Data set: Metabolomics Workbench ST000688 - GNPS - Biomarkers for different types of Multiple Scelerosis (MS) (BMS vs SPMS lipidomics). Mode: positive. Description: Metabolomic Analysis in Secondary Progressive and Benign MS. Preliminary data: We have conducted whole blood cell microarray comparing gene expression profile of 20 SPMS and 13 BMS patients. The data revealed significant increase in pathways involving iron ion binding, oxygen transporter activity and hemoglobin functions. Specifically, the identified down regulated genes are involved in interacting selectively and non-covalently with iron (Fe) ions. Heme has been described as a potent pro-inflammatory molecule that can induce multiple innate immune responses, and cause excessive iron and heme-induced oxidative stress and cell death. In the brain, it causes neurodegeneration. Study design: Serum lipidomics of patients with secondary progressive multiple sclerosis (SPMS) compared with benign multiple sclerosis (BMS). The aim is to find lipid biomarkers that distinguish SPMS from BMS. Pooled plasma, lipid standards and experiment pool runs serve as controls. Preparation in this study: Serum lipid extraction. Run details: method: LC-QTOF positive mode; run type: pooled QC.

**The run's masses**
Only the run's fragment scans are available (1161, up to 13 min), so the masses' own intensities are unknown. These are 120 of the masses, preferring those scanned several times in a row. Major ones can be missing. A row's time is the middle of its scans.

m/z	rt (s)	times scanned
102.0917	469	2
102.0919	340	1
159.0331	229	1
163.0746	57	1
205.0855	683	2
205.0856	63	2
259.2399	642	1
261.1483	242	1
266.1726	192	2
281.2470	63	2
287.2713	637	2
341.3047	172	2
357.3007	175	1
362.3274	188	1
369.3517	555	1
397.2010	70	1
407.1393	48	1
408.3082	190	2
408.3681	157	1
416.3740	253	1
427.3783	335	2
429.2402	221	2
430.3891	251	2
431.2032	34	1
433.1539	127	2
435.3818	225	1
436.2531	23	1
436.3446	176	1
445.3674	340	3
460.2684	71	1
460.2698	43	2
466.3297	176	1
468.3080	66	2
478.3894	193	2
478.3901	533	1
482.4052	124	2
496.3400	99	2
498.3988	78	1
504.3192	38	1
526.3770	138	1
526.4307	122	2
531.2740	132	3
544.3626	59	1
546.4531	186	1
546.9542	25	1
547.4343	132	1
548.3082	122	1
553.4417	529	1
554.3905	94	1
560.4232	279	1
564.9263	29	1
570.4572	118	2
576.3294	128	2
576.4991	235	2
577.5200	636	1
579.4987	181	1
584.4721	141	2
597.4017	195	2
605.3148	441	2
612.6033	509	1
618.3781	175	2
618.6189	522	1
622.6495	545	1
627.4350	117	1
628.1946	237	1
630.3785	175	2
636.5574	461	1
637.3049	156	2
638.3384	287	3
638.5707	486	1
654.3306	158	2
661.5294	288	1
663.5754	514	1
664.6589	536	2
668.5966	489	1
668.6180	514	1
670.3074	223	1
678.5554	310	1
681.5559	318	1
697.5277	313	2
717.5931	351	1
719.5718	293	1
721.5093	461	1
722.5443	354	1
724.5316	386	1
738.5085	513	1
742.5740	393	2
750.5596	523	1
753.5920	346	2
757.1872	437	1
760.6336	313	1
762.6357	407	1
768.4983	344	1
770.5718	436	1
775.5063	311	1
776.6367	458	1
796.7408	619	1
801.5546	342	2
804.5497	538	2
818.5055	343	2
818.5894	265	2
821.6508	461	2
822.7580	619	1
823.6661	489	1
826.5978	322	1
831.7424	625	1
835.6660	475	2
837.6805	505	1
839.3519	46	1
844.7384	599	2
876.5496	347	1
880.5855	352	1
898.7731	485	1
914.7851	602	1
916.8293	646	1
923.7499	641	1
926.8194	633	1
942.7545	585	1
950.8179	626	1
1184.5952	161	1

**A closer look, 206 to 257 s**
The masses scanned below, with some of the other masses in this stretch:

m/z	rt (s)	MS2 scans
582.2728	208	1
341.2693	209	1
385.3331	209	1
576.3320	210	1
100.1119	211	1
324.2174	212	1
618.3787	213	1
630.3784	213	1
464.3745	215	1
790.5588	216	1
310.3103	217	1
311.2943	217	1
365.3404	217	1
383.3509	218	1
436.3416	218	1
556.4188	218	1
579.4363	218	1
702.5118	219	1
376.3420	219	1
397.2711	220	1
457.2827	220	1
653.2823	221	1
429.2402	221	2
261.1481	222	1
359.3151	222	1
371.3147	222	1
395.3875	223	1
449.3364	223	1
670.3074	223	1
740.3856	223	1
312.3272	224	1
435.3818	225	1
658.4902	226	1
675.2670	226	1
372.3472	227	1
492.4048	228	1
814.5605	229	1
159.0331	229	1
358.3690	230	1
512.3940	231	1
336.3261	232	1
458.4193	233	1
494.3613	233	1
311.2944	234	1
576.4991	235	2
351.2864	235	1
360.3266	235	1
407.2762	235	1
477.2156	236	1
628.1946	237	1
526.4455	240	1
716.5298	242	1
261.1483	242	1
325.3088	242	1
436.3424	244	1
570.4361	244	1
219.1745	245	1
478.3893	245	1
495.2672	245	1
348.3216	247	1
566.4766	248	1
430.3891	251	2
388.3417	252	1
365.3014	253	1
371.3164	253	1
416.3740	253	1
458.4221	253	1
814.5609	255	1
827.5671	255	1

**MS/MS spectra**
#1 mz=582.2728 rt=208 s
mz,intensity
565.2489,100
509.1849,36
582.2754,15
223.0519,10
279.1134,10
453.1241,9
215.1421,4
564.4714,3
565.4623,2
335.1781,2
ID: Tentative composition C29H46NO7P2+. Confidence 0.59.

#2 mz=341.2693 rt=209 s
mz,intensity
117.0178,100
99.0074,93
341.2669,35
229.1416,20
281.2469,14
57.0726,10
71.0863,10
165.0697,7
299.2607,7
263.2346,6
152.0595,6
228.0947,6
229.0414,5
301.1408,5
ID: Losses from the precursor: C2H4O2 to 281.2469. [M+H]+ of C20H36O4, probably Bis(2-ethylhexyl), CCCCC(CC)COC(=O)C=CC(=O)OCC(CC)CCCC. Confidence 0.77. Likely class: Fatty Acyls.
Candidates for C20H36O4 [M+H]+, with the chance of each: Bis(2-ethylhexyl), CCCCC(CC)COC(=O)C=CC(=O)OCC(CC)CCCC: 0.77; none of these: 0.23

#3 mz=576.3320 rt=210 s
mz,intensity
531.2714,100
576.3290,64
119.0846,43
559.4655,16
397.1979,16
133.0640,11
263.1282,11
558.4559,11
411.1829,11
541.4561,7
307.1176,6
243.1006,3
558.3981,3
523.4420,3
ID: Losses from the precursor: C2H7N to 531.2714. Fragments with one fitting formula: 119.0846 C9H11+. No confident formula. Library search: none.

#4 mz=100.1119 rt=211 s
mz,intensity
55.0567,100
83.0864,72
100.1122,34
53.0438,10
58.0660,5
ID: Ion formula C6H14N+; adduct and structure open. A better scan would help confirm this. Much of the strong signal is not assigned to this ion.

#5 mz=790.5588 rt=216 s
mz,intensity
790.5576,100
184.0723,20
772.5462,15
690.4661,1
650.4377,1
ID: Losses from the precursor: H2O to 772.5462. Tentative composition C42H81NO10P+. Confidence 0.90. Likely class: Glycerophospholipids.

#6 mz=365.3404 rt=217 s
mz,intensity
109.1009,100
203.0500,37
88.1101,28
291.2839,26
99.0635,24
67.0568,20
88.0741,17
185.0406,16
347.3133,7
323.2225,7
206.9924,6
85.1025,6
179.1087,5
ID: Tentative composition C24H45O2+. This ion alone may not settle the call.

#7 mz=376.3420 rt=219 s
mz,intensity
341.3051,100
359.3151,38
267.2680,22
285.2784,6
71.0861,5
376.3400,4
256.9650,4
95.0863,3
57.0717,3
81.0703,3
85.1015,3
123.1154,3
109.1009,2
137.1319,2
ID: Likely formula C21H42O4 ([M+NH4]+, ion C21H46NO4+). Confidence 1.00. Likely class: Glycerolipids.

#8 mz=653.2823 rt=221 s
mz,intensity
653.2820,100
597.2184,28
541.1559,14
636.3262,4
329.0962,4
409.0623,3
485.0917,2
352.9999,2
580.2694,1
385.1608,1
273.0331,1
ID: Losses from the precursor: C4H8 to 597.2184. Formula candidates: C36H40F3N2O6+, score 0.73; C32H45O14+, score 0.26. The first would be C36H39F3N2O6 as [M+H]+. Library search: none.

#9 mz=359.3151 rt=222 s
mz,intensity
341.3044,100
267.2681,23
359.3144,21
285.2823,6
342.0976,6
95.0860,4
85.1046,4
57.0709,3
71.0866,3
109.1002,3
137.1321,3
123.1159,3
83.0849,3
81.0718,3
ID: Comes out with scan 7, and together they fit one molecule, C21H42O4, as [M+NH4]+ there and [M+H]+ here. Losses from the precursor: H2O to 341.3044. Probably MG 18:0, C21H42O4, as [M+H]+. Confidence 0.75.

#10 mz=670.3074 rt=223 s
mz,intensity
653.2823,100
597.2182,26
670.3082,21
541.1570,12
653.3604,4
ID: Losses from the precursor: NH3 to 653.2823. Formula candidates: C32H48NO14+, score 0.52. The first would be C32H44O14 as [M+NH4]+. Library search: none.

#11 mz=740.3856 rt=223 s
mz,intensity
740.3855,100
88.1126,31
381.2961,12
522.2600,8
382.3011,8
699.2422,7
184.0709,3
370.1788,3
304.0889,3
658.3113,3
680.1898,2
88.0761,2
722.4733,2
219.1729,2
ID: Fragments with one fitting formula: 88.1126 C5H14N+, 88.0761 C4H10NO+. No confident formula. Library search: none.

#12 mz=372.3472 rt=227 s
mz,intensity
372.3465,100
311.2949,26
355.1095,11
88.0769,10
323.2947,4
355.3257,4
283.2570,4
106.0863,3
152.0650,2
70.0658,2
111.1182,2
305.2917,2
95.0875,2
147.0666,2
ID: Tentative composition C22H46NO3+. The call may need more than this one scan. Confidence 0.60.
Candidates for C22H45NO3 [M+H]+, with the chance of each: N,N-bis(2-hydroxyethyl)octadec-9-en-1-amine oxide, CCCCCCCCC=CCCCCCCCC[N+]([O-])(CCO)CCO: 0.31; none of these: 0.69

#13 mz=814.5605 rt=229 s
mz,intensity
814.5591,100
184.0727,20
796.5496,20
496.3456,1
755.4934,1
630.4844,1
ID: Losses from the precursor: H2O to 796.5496. Likely formula C44H80NO10P ([M+H]+, ion C44H81NO10P+). Confidence 0.82. Likely class: Glycerophospholipids.
Candidates, with the chance of each: p-isopgf2-pc, CCCCCCCCCCCCCCCC(=O)OCC(COP(=O)([O-])OCC[N+](C)(C)C)OC(=O)CCCC=CCC1C(O)CC(O)C1C=CC(O)CCCCC as [M+H-H2O]+: 0.12; CCC=CCC(O)C=CC1C2CC(OO2)C1CC=CCCCC(=O)OC(COCCCCCCCCCCCCCCCC)COP(=O)([O-])OCC[N+](C)(C)C as [M+H]+: 0.09; none of these: 0.79

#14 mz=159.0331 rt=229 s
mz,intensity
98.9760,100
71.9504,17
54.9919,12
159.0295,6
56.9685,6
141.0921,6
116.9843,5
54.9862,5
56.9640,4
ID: Reads as inorganic or metal-containing ion. Confidence 0.80.

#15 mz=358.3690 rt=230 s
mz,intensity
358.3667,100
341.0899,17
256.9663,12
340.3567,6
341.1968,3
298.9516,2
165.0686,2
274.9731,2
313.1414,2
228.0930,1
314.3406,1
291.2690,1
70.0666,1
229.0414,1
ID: Losses from the precursor: H2O to 340.3567. Tentative composition C22H48NO2+.

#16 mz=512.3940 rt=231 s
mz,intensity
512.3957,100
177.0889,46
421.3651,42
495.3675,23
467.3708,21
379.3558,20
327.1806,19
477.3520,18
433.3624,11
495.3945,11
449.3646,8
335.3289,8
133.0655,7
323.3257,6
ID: Losses from the precursor: NH3 to 495.3675, CH3NO to 467.3708. Likely formula C29H50O6 ([M+NH4]+, ion C29H54NO6+). Confidence 0.82.

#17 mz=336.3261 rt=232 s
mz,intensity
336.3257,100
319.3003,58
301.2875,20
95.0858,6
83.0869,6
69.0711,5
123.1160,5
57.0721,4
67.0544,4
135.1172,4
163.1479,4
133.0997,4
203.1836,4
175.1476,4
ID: Ion formula C22H42NO+; adduct and structure open. Confidence 0.99.

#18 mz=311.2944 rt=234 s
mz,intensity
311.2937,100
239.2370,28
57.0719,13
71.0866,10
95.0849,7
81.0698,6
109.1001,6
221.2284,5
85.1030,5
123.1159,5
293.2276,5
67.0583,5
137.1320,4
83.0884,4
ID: Ion formula C20H39O2+; adduct and structure open. Confidence 0.98.
Candidates for C20H40O3 [M+H-H2O]+, with the chance of each: 3-hydroxybutyl hexadecanoate, CCCCCCCCCCCCCCCC(=O)OCCC(C)O: 0.07; 2-hydroxybutyl hexadecanoate, CCCCCCCCCCCCCCCC(=O)OCC(O)CC: 0.05; none of these: 0.88

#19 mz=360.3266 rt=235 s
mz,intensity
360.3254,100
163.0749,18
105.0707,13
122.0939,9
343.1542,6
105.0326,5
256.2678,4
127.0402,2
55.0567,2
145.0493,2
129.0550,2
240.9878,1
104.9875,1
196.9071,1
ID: Ion formula C24H42NO+; adduct and structure open.

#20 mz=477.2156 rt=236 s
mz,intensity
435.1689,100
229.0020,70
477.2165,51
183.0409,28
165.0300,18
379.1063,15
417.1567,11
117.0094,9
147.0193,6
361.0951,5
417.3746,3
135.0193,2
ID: Losses from the precursor: C3H6 to 435.1689. Tentative composition C22H39O7P2+. Confidence 0.74. Likely class: Benzene and substituted derivatives.

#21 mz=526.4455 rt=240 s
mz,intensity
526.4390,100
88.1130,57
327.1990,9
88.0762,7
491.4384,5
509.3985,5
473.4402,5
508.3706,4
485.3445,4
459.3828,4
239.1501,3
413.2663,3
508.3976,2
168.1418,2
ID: Fragments with one fitting formula: 88.1130 C5H14N+, 88.0762 C4H10NO+. Formula candidates: C31H60NO5+, score 0.36. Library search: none.

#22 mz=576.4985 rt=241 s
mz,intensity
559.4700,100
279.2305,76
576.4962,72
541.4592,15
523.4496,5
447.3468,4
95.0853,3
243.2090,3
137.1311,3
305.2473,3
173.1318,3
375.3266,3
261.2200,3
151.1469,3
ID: Likely formula C36H62O4 ([M+NH4]+, ion C36H66NO4+). Confidence 0.98. Likely class: Fatty Acyls.

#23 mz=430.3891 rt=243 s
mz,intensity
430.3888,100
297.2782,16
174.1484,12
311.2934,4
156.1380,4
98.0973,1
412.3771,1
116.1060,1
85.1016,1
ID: Likely formula C25H51NO4 ([M+H]+, ion C25H52NO4+). Confidence 0.92. Likely class: Fatty Acyls.
Candidates for C25H51NO4 [M+H]+, with the chance of each: CCCCCCCCCCCCCCCC(=O)OC(C)CN(CC(C)O)CC(C)O (in silico): 0.13; none of these: 0.87

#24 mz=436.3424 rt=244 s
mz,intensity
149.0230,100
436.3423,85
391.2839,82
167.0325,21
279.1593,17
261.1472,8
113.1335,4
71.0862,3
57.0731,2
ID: Likely formula C26H42O4 ([M+NH4]+, ion C26H46NO4+). Confidence 0.94. Likely class: Benzene and substituted derivatives.

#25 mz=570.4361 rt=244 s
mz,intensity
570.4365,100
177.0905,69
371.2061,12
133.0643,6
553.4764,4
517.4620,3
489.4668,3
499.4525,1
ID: Formula candidates: C32H60NO7+, score 0.46. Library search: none.

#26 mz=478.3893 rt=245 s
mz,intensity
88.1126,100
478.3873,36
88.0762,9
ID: Ion formula C29H52NO4+; adduct and structure open. Confidence 0.94. Likely class: Steroids and steroid derivatives.

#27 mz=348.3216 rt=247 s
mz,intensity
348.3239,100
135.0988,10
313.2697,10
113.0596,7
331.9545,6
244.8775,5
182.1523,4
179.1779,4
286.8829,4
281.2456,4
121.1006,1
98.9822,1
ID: Tentative composition C21H43NNaO+. This ion alone may not settle the call.

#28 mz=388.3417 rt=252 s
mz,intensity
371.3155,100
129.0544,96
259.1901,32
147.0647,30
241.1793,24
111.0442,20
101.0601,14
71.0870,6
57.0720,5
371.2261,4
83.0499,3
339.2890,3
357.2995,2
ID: Ion formula C22H46NO4+; adduct and structure open. Confidence 1.00. Likely class: Fatty Acyls.

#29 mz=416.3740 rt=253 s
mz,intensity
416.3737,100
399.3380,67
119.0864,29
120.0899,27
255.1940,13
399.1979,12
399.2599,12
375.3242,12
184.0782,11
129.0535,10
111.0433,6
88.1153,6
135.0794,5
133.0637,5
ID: Tentative composition C24H50NO4+. A better scan would help confirm this.

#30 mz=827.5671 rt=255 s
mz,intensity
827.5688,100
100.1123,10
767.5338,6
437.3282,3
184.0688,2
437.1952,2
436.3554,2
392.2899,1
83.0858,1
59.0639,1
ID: Fragments with one fitting formula: 100.1123 C6H14N+, 83.0858 C6H11+. No confident formula. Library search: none.

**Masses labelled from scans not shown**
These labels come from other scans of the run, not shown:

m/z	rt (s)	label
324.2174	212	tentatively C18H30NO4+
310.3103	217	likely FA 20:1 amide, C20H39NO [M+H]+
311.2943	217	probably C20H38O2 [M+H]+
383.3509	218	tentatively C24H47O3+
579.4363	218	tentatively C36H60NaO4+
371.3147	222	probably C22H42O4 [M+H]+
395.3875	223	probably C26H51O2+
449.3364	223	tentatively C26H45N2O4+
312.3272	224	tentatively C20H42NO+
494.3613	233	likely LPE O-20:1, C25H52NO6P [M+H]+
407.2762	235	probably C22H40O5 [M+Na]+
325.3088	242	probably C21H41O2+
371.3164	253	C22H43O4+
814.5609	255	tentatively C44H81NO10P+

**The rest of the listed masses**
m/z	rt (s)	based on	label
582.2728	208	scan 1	tentatively C29H46NO7P2+
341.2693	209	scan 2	likely Bis(2-ethylhexyl), C20H36O4 [M+H]+, usually a lab contaminant
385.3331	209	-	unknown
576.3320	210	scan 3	unknown
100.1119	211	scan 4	probably C6H14N+ (the spectrum may be mixed)
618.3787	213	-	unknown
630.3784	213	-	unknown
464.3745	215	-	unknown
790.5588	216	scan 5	tentatively C42H81NO10P+
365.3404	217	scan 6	tentatively C24H45O2+
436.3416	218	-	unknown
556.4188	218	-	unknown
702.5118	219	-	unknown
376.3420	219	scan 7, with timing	probably [M+NH4]+ of the molecule that gives 359.3151 (likely MG 18:0)
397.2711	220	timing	probably [M+K]+ of the molecule that gives 359.3151 (likely MG 18:0)
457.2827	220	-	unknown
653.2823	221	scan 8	unknown
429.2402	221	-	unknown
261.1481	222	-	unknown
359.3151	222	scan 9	likely MG 18:0, C21H42O4 [M+H]+
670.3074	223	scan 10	unknown
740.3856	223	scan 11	unknown
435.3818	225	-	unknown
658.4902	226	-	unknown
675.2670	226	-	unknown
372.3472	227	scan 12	tentatively C22H46NO3+
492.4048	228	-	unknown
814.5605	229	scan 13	probably C44H80NO10P [M+H]+
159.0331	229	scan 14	probably an inorganic or metal-containing ion
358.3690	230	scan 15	tentatively C22H48NO2+
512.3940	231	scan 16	probably C29H50O6 [M+NH4]+
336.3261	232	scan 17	C22H42NO+
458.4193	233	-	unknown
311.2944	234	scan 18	C20H39O2+
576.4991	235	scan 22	probably C36H62O4 [M+NH4]+
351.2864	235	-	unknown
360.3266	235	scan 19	probably C24H42NO+
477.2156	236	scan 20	tentatively C22H39O7P2+
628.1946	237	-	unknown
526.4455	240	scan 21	unknown
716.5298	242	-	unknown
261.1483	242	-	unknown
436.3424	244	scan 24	probably C26H42O4 [M+NH4]+
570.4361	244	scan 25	unknown
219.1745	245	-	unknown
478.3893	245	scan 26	C29H52NO4+
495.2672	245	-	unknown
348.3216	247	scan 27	tentatively C21H43NNaO+
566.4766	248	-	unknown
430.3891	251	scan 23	probably C25H51NO4 [M+H]+
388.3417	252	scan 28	C22H46NO4+
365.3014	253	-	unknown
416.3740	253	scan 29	tentatively C24H50NO4+
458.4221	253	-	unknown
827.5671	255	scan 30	unknown

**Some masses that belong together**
- At 222 s, 3 masses probably come from one molecule, likely MG 18:0 (C21H42O4): 359.3151 [M+H]+, 376.3420 [M+NH4]+ and 397.2711 [M+K]+.